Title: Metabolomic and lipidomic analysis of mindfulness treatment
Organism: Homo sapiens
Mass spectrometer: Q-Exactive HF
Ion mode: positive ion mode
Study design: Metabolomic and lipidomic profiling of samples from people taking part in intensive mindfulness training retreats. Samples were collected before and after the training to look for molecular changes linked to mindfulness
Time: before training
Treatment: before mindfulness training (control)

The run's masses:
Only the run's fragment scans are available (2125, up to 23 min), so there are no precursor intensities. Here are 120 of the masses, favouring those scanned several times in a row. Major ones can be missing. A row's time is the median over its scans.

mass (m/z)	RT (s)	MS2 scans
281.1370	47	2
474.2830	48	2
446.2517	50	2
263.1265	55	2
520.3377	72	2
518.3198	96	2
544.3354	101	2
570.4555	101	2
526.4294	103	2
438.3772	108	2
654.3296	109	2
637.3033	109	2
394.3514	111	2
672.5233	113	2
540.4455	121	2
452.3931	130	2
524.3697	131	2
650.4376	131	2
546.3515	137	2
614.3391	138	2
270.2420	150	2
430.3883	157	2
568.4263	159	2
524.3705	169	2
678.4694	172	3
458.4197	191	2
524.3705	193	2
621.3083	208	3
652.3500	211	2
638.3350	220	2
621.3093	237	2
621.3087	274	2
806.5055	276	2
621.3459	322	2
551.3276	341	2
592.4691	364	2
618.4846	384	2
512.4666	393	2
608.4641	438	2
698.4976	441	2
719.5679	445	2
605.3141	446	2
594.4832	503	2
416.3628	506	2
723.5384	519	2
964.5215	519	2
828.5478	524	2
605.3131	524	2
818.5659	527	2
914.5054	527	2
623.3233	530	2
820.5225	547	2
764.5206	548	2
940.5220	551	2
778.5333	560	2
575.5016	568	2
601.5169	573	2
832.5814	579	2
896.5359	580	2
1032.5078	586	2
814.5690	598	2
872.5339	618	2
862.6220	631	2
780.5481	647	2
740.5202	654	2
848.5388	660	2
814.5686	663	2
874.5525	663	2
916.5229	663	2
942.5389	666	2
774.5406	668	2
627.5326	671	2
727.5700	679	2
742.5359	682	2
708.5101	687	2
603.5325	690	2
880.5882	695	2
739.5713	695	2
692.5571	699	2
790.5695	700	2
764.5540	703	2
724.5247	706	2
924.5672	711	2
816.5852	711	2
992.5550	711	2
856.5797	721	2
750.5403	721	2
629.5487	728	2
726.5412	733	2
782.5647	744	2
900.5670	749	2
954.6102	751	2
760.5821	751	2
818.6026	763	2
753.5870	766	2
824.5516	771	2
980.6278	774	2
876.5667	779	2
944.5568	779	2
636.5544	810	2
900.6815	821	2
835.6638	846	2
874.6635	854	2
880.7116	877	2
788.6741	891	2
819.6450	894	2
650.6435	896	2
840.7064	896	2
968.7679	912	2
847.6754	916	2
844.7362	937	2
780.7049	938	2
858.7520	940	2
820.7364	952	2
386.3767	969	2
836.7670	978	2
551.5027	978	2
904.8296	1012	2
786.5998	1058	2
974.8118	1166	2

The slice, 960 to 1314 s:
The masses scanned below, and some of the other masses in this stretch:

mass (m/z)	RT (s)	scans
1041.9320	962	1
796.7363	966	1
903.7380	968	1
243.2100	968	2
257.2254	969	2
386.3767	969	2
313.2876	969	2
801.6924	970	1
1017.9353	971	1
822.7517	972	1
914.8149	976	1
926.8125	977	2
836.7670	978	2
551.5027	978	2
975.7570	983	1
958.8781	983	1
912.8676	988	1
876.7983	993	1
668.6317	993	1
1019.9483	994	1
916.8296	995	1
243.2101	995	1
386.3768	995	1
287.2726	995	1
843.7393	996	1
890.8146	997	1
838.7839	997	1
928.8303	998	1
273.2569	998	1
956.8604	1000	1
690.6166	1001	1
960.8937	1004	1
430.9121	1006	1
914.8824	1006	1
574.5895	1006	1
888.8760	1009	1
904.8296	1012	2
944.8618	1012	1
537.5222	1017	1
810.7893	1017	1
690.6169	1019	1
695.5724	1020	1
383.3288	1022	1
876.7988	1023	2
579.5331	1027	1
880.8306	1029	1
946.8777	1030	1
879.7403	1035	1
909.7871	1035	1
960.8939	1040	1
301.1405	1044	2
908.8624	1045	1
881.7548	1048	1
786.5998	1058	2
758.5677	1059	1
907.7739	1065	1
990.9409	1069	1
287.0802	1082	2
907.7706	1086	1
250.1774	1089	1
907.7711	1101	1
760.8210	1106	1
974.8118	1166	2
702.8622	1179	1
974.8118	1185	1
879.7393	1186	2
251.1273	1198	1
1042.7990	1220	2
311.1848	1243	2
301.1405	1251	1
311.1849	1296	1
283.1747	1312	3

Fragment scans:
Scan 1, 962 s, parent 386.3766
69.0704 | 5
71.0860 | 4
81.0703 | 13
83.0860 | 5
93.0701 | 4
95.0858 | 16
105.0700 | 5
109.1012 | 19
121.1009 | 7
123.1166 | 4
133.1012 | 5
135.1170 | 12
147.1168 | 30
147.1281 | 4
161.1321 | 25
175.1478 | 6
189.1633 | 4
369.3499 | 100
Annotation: Composition C27H48N+; not identified further. Likely class: Steroids and steroid derivatives.
Peaks:
  69.0704 C5H9+
  81.0703 C6H9+
  83.0860 C6H11+
  93.0701 C7H9+
  95.0858 C7H11+
  105.0700 C8H9+
  109.1012 C8H13+
  121.1009 C9H13+
  133.1012 C10H13+
  135.1170 C10H15+
  147.1168 C11H15+
  161.1321 C12H17+
  175.1478 C13H19+
  189.1633 C14H21+ (loss of C13H27N)

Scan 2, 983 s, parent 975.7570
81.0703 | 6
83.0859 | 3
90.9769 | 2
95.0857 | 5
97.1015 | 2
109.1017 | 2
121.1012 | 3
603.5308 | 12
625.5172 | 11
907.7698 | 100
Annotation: Fragments with one fitting formula: 95.0857 C7H11+, 81.0703 C6H9+. Formula: undetermined. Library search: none.

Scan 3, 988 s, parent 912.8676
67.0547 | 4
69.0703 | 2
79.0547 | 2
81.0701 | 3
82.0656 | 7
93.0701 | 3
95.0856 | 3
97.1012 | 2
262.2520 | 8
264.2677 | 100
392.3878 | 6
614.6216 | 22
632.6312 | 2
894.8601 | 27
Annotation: Ion formula probably C60H114NO4+.

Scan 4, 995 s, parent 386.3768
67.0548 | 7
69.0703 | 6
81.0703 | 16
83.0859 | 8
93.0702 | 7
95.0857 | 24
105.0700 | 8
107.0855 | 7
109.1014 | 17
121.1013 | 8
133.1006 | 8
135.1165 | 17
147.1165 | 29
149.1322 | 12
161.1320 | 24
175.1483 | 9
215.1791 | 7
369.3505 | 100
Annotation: Composition C27H48N+; not identified further. Likely class: Steroids and steroid derivatives.
Peaks:
  67.0548 C5H7+
  69.0703 C5H9+
  81.0703 C6H9+
  83.0859 C6H11+
  93.0702 C7H9+
  95.0857 C7H11+
  105.0700 C8H9+
  107.0855 C8H11+
  109.1014 C8H13+
  121.1013 C9H13+
  133.1006 C10H13+
  135.1165 C10H15+
  147.1165 C11H15+
  149.1322 C11H17+
  161.1320 C12H17+
  175.1483 C13H19+
  215.1791 C16H23+ (loss of C11H25N)

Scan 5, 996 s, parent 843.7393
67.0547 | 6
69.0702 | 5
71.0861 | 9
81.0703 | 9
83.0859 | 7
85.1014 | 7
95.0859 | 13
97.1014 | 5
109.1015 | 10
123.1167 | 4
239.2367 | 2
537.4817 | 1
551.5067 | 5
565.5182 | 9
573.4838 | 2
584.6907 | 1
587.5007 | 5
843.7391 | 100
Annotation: Ion formula probably C52H100NaO6+.
Peaks:
  67.0547 C5H7+
  69.0702 C5H9+
  71.0861 C5H11+
  81.0703 C6H9+
  83.0859 C6H11+
  85.1014 C6H13+
  95.0859 C7H11+
  97.1014 C7H13+
  109.1015 C8H13+
  123.1167 C9H15+
  239.2367 C16H31O+
  573.4838 C35H66NaO4+
  587.5007 C36H68NaO4+
  843.7391 C52H100NaO6+ (precursor)

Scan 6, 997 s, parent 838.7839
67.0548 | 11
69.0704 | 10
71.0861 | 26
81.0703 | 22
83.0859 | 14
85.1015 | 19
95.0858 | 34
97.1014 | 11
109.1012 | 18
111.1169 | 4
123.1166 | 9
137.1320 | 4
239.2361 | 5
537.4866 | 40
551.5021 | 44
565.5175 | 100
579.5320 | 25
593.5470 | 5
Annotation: Level 3: TG 49:0 | C52H100O6 | [M+NH4]+.
Peaks:
  67.0548 C5H7+
  69.0704 C5H9+
  71.0861 C5H11+
  81.0703 C6H9+
  83.0859 C6H11+
  85.1015 C6H13+
  95.0858 C7H11+
  97.1014 C7H13+
  109.1012 C8H13+
  111.1169 C8H15+
  123.1166 C9H15+
  537.4866 C34H65O4+
  551.5021 C35H67O4+
  565.5175 C36H69O4+

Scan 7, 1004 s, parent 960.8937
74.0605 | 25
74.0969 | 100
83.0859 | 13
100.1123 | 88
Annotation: Fragments with one fitting formula: 100.1123 C6H14N+, 83.0859 C6H11+, 74.0969 C4H12N+, 74.0605 C3H8NO+. Formula: undetermined. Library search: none.

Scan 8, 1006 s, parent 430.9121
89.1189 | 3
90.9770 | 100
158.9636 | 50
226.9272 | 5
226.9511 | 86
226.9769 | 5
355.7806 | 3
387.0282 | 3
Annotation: Likely salt cluster ion.

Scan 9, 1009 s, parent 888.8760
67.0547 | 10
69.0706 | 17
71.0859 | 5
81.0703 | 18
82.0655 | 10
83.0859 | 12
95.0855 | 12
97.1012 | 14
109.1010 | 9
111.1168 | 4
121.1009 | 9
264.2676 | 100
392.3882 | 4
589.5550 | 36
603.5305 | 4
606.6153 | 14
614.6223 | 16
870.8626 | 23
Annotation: C58H114NO4+; most likely C58H113NO4 as [M+H]+. No structure assigned. Likely class: Fatty Acyls.
Peaks:
  67.0547 C5H7+
  69.0706 C5H9+
  71.0859 C5H11+
  81.0703 C6H9+
  82.0655 C5H8N+
  83.0859 C6H11+
  95.0855 C7H11+
  97.1012 C7H13+
  109.1010 C8H13+
  121.1009 C9H13+
  392.3882 C26H50NO+
  589.5550 C39H73O3+
  614.6223 C42H80NO+
  870.8626 C58H112NO3+ (loss of H2O)
Chance of each structure for C58H113NO4 [M+H]+:
  CCCCCCCCCCCCCC=CC(O)C(COC(=O)CCCCCCCCCCCCCCC)NC(=O)CCCCCCCCCCCCCCCCCCCCCCC (in silico) 20%
  other 80%

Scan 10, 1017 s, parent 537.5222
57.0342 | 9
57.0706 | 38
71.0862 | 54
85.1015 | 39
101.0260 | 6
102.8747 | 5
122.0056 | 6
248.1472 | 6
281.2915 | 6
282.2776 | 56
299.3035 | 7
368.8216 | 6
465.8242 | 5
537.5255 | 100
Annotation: Fragments with one fitting formula: 85.1015 C6H13+, 71.0862 C5H11+, 57.0706 C4H9+, 57.0342 C3H5O+. Formula: undetermined. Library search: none.

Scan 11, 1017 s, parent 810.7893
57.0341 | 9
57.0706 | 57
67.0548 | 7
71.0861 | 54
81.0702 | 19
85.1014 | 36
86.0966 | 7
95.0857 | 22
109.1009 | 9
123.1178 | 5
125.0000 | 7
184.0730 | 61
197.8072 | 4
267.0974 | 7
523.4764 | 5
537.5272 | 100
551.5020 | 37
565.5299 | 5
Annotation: Fragments with one fitting formula: 109.1009 C8H13+, 95.0857 C7H11+, 86.0966 C5H12N+, 85.1014 C6H13+, 81.0702 C6H9+, 71.0861 C5H11+, 67.0548 C5H7+, 57.0706 C4H9+, 57.0341 C3H5O+. Formula: undetermined. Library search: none.

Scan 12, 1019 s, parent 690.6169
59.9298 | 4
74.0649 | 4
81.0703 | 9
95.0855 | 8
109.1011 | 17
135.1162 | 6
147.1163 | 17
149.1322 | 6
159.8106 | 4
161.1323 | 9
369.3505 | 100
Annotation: Lipid: CE 20:4 (C47H76O2, [M+NH4]+).
Peaks:
  81.0703 C6H9+
  95.0855 C7H11+
  109.1011 C8H13+
  135.1162 C10H15+
  147.1163 C11H15+
  149.1322 C11H17+
  161.1323 C12H17+

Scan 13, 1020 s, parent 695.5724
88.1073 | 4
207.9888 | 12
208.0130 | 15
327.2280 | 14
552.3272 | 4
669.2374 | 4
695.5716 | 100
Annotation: Comes out with scan 12, and the two masses fit one molecule, C47H76O2, as [M+NH4]+ there and [M+Na]+ here. So this ion is probably C47H76NaO2+.

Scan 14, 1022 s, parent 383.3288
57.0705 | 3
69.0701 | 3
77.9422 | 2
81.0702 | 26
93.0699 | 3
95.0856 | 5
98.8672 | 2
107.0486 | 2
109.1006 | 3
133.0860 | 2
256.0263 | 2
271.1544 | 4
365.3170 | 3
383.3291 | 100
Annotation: Formula candidates: C27H43O+ 0.90. Under C27H43O+: assigned ions: 109.1006 C8H13+, 107.0486 C7H7O+, 95.0856 C7H11+, 93.0699 C7H9+, 81.0702 C6H9+, 69.0701 C5H9+, 57.0705 C4H9+. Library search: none.

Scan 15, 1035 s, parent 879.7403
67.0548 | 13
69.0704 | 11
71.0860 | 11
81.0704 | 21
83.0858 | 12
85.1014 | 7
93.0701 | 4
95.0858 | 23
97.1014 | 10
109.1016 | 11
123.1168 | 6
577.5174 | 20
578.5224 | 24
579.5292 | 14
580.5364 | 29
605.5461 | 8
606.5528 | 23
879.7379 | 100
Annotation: Ion formula probably C55H100NaO6+. Likely class: Glycerolipids.
Peaks:
  67.0548 C5H7+
  69.0704 C5H9+
  71.0860 C5H11+
  81.0704 C6H9+
  83.0858 C6H11+
  85.1014 C6H13+
  93.0701 C7H9+
  95.0858 C7H11+
  97.1014 C7H13+
  109.1016 C8H13+
  123.1168 C9H15+
  577.5174 C35H70NaO4+
  879.7379 C55H100NaO6+ (precursor)

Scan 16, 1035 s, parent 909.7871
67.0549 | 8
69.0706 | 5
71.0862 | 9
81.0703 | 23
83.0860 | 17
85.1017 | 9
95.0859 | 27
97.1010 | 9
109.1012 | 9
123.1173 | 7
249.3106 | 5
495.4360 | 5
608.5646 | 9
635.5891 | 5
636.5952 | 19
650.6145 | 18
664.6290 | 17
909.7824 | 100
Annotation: Fragments with one fitting formula: 123.1173 C9H15+, 109.1012 C8H13+, 97.1010 C7H13+, 95.0859 C7H11+, 85.1017 C6H13+, 83.0860 C6H11+, 81.0703 C6H9+, 71.0862 C5H11+, 69.0706 C5H9+, 67.0549 C5H7+. Formula: undetermined. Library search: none.

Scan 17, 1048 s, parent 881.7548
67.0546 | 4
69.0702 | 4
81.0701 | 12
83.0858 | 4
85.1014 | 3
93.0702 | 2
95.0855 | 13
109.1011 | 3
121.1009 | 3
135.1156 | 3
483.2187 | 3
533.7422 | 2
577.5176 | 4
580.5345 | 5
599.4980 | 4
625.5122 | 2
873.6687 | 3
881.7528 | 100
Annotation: Fragments with one fitting formula: 121.1009 C9H13+, 109.1011 C8H13+, 95.0855 C7H11+, 93.0702 C7H9+, 85.1014 C6H13+, 83.0858 C6H11+, 81.0701 C6H9+, 69.0702 C5H9+, 67.0546 C5H7+. Formula: undetermined. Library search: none.

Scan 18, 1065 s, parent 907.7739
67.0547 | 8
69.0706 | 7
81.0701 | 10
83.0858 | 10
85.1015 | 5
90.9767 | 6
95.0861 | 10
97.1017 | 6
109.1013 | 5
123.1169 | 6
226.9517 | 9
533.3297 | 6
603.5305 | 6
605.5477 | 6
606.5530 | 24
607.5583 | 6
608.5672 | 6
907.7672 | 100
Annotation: Fragments with one fitting formula: 123.1169 C9H15+, 109.1013 C8H13+, 97.1017 C7H13+, 95.0861 C7H11+, 85.1015 C6H13+, 83.0858 C6H11+, 81.0701 C6H9+, 69.0706 C5H9+, 67.0547 C5H7+. Formula: undetermined. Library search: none.

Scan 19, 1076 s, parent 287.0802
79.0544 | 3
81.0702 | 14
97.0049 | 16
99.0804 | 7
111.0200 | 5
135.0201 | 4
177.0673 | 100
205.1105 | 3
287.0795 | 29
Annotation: Tentatively CCC1(COP(C)(=O)OC)COP(C)(=O)OC1 or a related isomer (C9H20O6P2, [M+H]+). Likely class: Organooxygen compounds.
Peaks:
  81.0702 C6H9+
  97.0049 CH6O3P+ (loss of C8H15O3P)
  99.0804 C6H11O+ (loss of C3H10O5P2)
  111.0200 C2H8O3P+ (loss of C7H13O3P)
  177.0673 C7H14O3P+ (loss of C2H7O3P)
  287.0795 C9H21O6P2+ (precursor)
Chance of each structure for C9H20O6P2 [M+H]+:
  CCC1(COP(C)(=O)OC)COP(C)(=O)OC1 46%
  other 54%

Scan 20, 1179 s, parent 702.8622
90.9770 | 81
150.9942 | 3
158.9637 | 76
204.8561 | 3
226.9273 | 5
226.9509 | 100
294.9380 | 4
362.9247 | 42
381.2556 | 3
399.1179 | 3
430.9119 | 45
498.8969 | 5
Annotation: Likely salt cluster ion.

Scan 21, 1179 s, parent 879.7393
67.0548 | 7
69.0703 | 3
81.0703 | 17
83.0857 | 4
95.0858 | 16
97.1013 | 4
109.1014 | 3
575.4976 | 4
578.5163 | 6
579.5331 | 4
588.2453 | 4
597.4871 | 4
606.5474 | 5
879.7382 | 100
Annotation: C55H100NaO6+; most likely C55H100O6 as [M+Na]+. No structure assigned. Likely class: Glycerolipids. This scan alone may not settle the call.
Peaks:
  67.0548 C5H7+
  69.0703 C5H9+
  81.0703 C6H9+
  83.0857 C6H11+
  95.0858 C7H11+
  97.1013 C7H13+
  109.1014 C8H13+
  579.5331 C35H72NaO4+
  879.7382 C55H100NaO6+ (precursor)

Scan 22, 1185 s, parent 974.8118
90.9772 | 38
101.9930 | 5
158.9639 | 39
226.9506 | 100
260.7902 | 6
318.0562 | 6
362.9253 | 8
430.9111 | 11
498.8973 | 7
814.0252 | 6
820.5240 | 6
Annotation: Likely salt cluster ion.

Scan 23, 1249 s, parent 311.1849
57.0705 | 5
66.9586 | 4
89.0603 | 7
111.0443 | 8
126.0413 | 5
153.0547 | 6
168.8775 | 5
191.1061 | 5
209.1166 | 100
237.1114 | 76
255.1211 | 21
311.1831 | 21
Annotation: C17H27O5+; most likely C17H26O5 as [M+H]+. No structure assigned.
Peaks:
  57.0705 C4H9+
  111.0443 C6H7O2+
  153.0547 C8H9O3+ (loss of C9H18O2)
  191.1061 C12H15O2+ (loss of C5H12O3)
  209.1166 C12H17O3+ (loss of C5H10O2)
  311.1831 C17H27O5+ (precursor)

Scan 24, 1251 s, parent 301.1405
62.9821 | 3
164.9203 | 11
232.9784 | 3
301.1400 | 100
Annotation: Ion formula probably C16H22NaO4+.

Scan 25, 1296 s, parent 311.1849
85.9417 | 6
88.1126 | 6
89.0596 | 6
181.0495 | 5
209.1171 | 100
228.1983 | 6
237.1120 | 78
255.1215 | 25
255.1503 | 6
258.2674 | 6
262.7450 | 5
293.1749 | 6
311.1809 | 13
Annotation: C17H27O5+; most likely C17H26O5 as [M+H]+. No structure assigned.
Peaks:
  181.0495 C9H9O4+ (loss of C8H18O)
  209.1171 C12H17O3+ (loss of C5H10O2)
  237.1120 C13H17O4+ (loss of C4H10O)
  293.1749 C17H25O4+ (loss of H2O)

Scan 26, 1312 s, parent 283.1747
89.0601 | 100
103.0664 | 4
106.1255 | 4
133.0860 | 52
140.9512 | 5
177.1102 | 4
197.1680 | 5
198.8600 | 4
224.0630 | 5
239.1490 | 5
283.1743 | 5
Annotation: Likely Hexaethylene glycol, OCCOCCOCCOCCOCCOCCO or a close isomer (C12H26O7, [M+H]+). Likely class: Organooxygen compounds.
Peaks:
  89.0601 C4H9O2+ (loss of C8H18O5)
  133.0860 C6H13O3+ (loss of C6H14O4)
  239.1490 C10H23O6+ (loss of C2H4O)
  283.1743 C12H27O7+ (precursor)
Chance of each structure for C12H26O7 [M+H]+:
  Hexaethylene glycol, OCCOCCOCCOCCOCCOCCO 41%
  other 59%

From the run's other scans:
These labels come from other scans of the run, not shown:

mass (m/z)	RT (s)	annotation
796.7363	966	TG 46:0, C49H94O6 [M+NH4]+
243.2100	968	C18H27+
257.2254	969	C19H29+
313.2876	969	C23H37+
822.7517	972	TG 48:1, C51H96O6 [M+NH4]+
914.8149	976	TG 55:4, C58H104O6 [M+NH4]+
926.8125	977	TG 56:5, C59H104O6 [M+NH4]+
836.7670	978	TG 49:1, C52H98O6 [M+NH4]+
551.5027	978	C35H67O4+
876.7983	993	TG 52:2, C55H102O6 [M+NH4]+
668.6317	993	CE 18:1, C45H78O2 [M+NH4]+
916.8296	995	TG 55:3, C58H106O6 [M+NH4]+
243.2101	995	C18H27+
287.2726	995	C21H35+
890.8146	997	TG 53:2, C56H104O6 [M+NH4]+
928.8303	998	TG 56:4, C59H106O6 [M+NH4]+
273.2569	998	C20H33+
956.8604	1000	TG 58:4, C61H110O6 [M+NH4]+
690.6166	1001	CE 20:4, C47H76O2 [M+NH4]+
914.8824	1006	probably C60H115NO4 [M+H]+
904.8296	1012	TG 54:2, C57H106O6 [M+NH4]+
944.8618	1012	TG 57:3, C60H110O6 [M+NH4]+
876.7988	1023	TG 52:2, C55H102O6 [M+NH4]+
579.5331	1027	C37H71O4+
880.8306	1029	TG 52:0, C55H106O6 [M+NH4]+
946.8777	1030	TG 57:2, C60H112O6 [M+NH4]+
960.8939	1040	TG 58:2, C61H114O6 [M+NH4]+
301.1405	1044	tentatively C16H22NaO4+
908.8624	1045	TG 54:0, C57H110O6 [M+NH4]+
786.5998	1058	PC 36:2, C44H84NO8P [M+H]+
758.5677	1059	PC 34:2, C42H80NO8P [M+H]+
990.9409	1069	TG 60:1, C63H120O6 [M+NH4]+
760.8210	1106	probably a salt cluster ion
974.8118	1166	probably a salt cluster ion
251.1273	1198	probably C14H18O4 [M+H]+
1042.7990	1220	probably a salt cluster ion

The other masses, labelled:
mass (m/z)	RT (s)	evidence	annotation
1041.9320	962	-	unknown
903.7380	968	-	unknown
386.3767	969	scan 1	C27H48N+
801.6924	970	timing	probably [M+Na]+ of the molecule that gives 796.7363 (TG 46:0)
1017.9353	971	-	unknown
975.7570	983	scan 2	unknown
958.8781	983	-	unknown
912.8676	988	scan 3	tentatively C60H114NO4+
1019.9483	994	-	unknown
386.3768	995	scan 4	C27H48N+
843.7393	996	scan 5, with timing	probably [M+Na]+ of the molecule that gives 838.7839 (TG 49:0)
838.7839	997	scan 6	TG 49:0, C52H100O6 [M+NH4]+
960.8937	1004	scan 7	unknown
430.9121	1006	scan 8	probably a salt cluster ion
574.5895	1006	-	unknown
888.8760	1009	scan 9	probably C58H113NO4 [M+H]+
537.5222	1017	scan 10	unknown
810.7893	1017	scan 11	unknown
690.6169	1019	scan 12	CE 20:4, C47H76O2 [M+NH4]+
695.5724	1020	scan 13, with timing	probably [M+Na]+ of the molecule that gives 690.6169 (CE 20:4)
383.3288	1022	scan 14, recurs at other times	unknown (perhaps background, or a peak's tail)
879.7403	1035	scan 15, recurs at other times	tentatively C55H100NaO6+ (perhaps background, or a peak's tail)
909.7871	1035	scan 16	unknown
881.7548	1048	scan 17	unknown
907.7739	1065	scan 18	unknown
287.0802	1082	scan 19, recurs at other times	tentatively CCC1(COP(C)(=O)OC)COP(C)(=O)OC1 or an isomer, C9H20O6P2 [M+H]+, usually a lab contaminant (perhaps background, or a peak's tail)
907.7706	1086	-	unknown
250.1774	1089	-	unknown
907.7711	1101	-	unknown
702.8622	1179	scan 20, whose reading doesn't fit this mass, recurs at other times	unknown (perhaps background, or a peak's tail)
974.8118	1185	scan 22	probably a salt cluster ion
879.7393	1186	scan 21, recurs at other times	probably C55H100O6 [M+Na]+ (perhaps background, or a peak's tail)
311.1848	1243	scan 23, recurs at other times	probably C17H26O5 [M+H]+ (perhaps background, or a peak's tail)
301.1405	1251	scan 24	tentatively C16H22NaO4+
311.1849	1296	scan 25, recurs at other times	probably C17H26O5 [M+H]+ (perhaps background, or a peak's tail)
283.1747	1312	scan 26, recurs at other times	likely Hexaethylene glycol or an isomer, C12H26O7 [M+H]+, usually a lab contaminant (perhaps background, or a peak's tail)

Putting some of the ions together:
- At 966 s, 2 masses probably come from one molecule, TG 46:0 (C49H94O6): 796.7363 [M+NH4]+ and 801.6924 [M+Na]+.
- At 997 s, 2 masses probably come from one molecule, TG 49:0 (C52H100O6): 838.7839 [M+NH4]+ and 843.7393 [M+Na]+.
- At 1019 s, 2 masses probably come from one molecule, CE 20:4 (C47H76O2): 690.6169 [M+NH4]+ and 695.5724 [M+Na]+.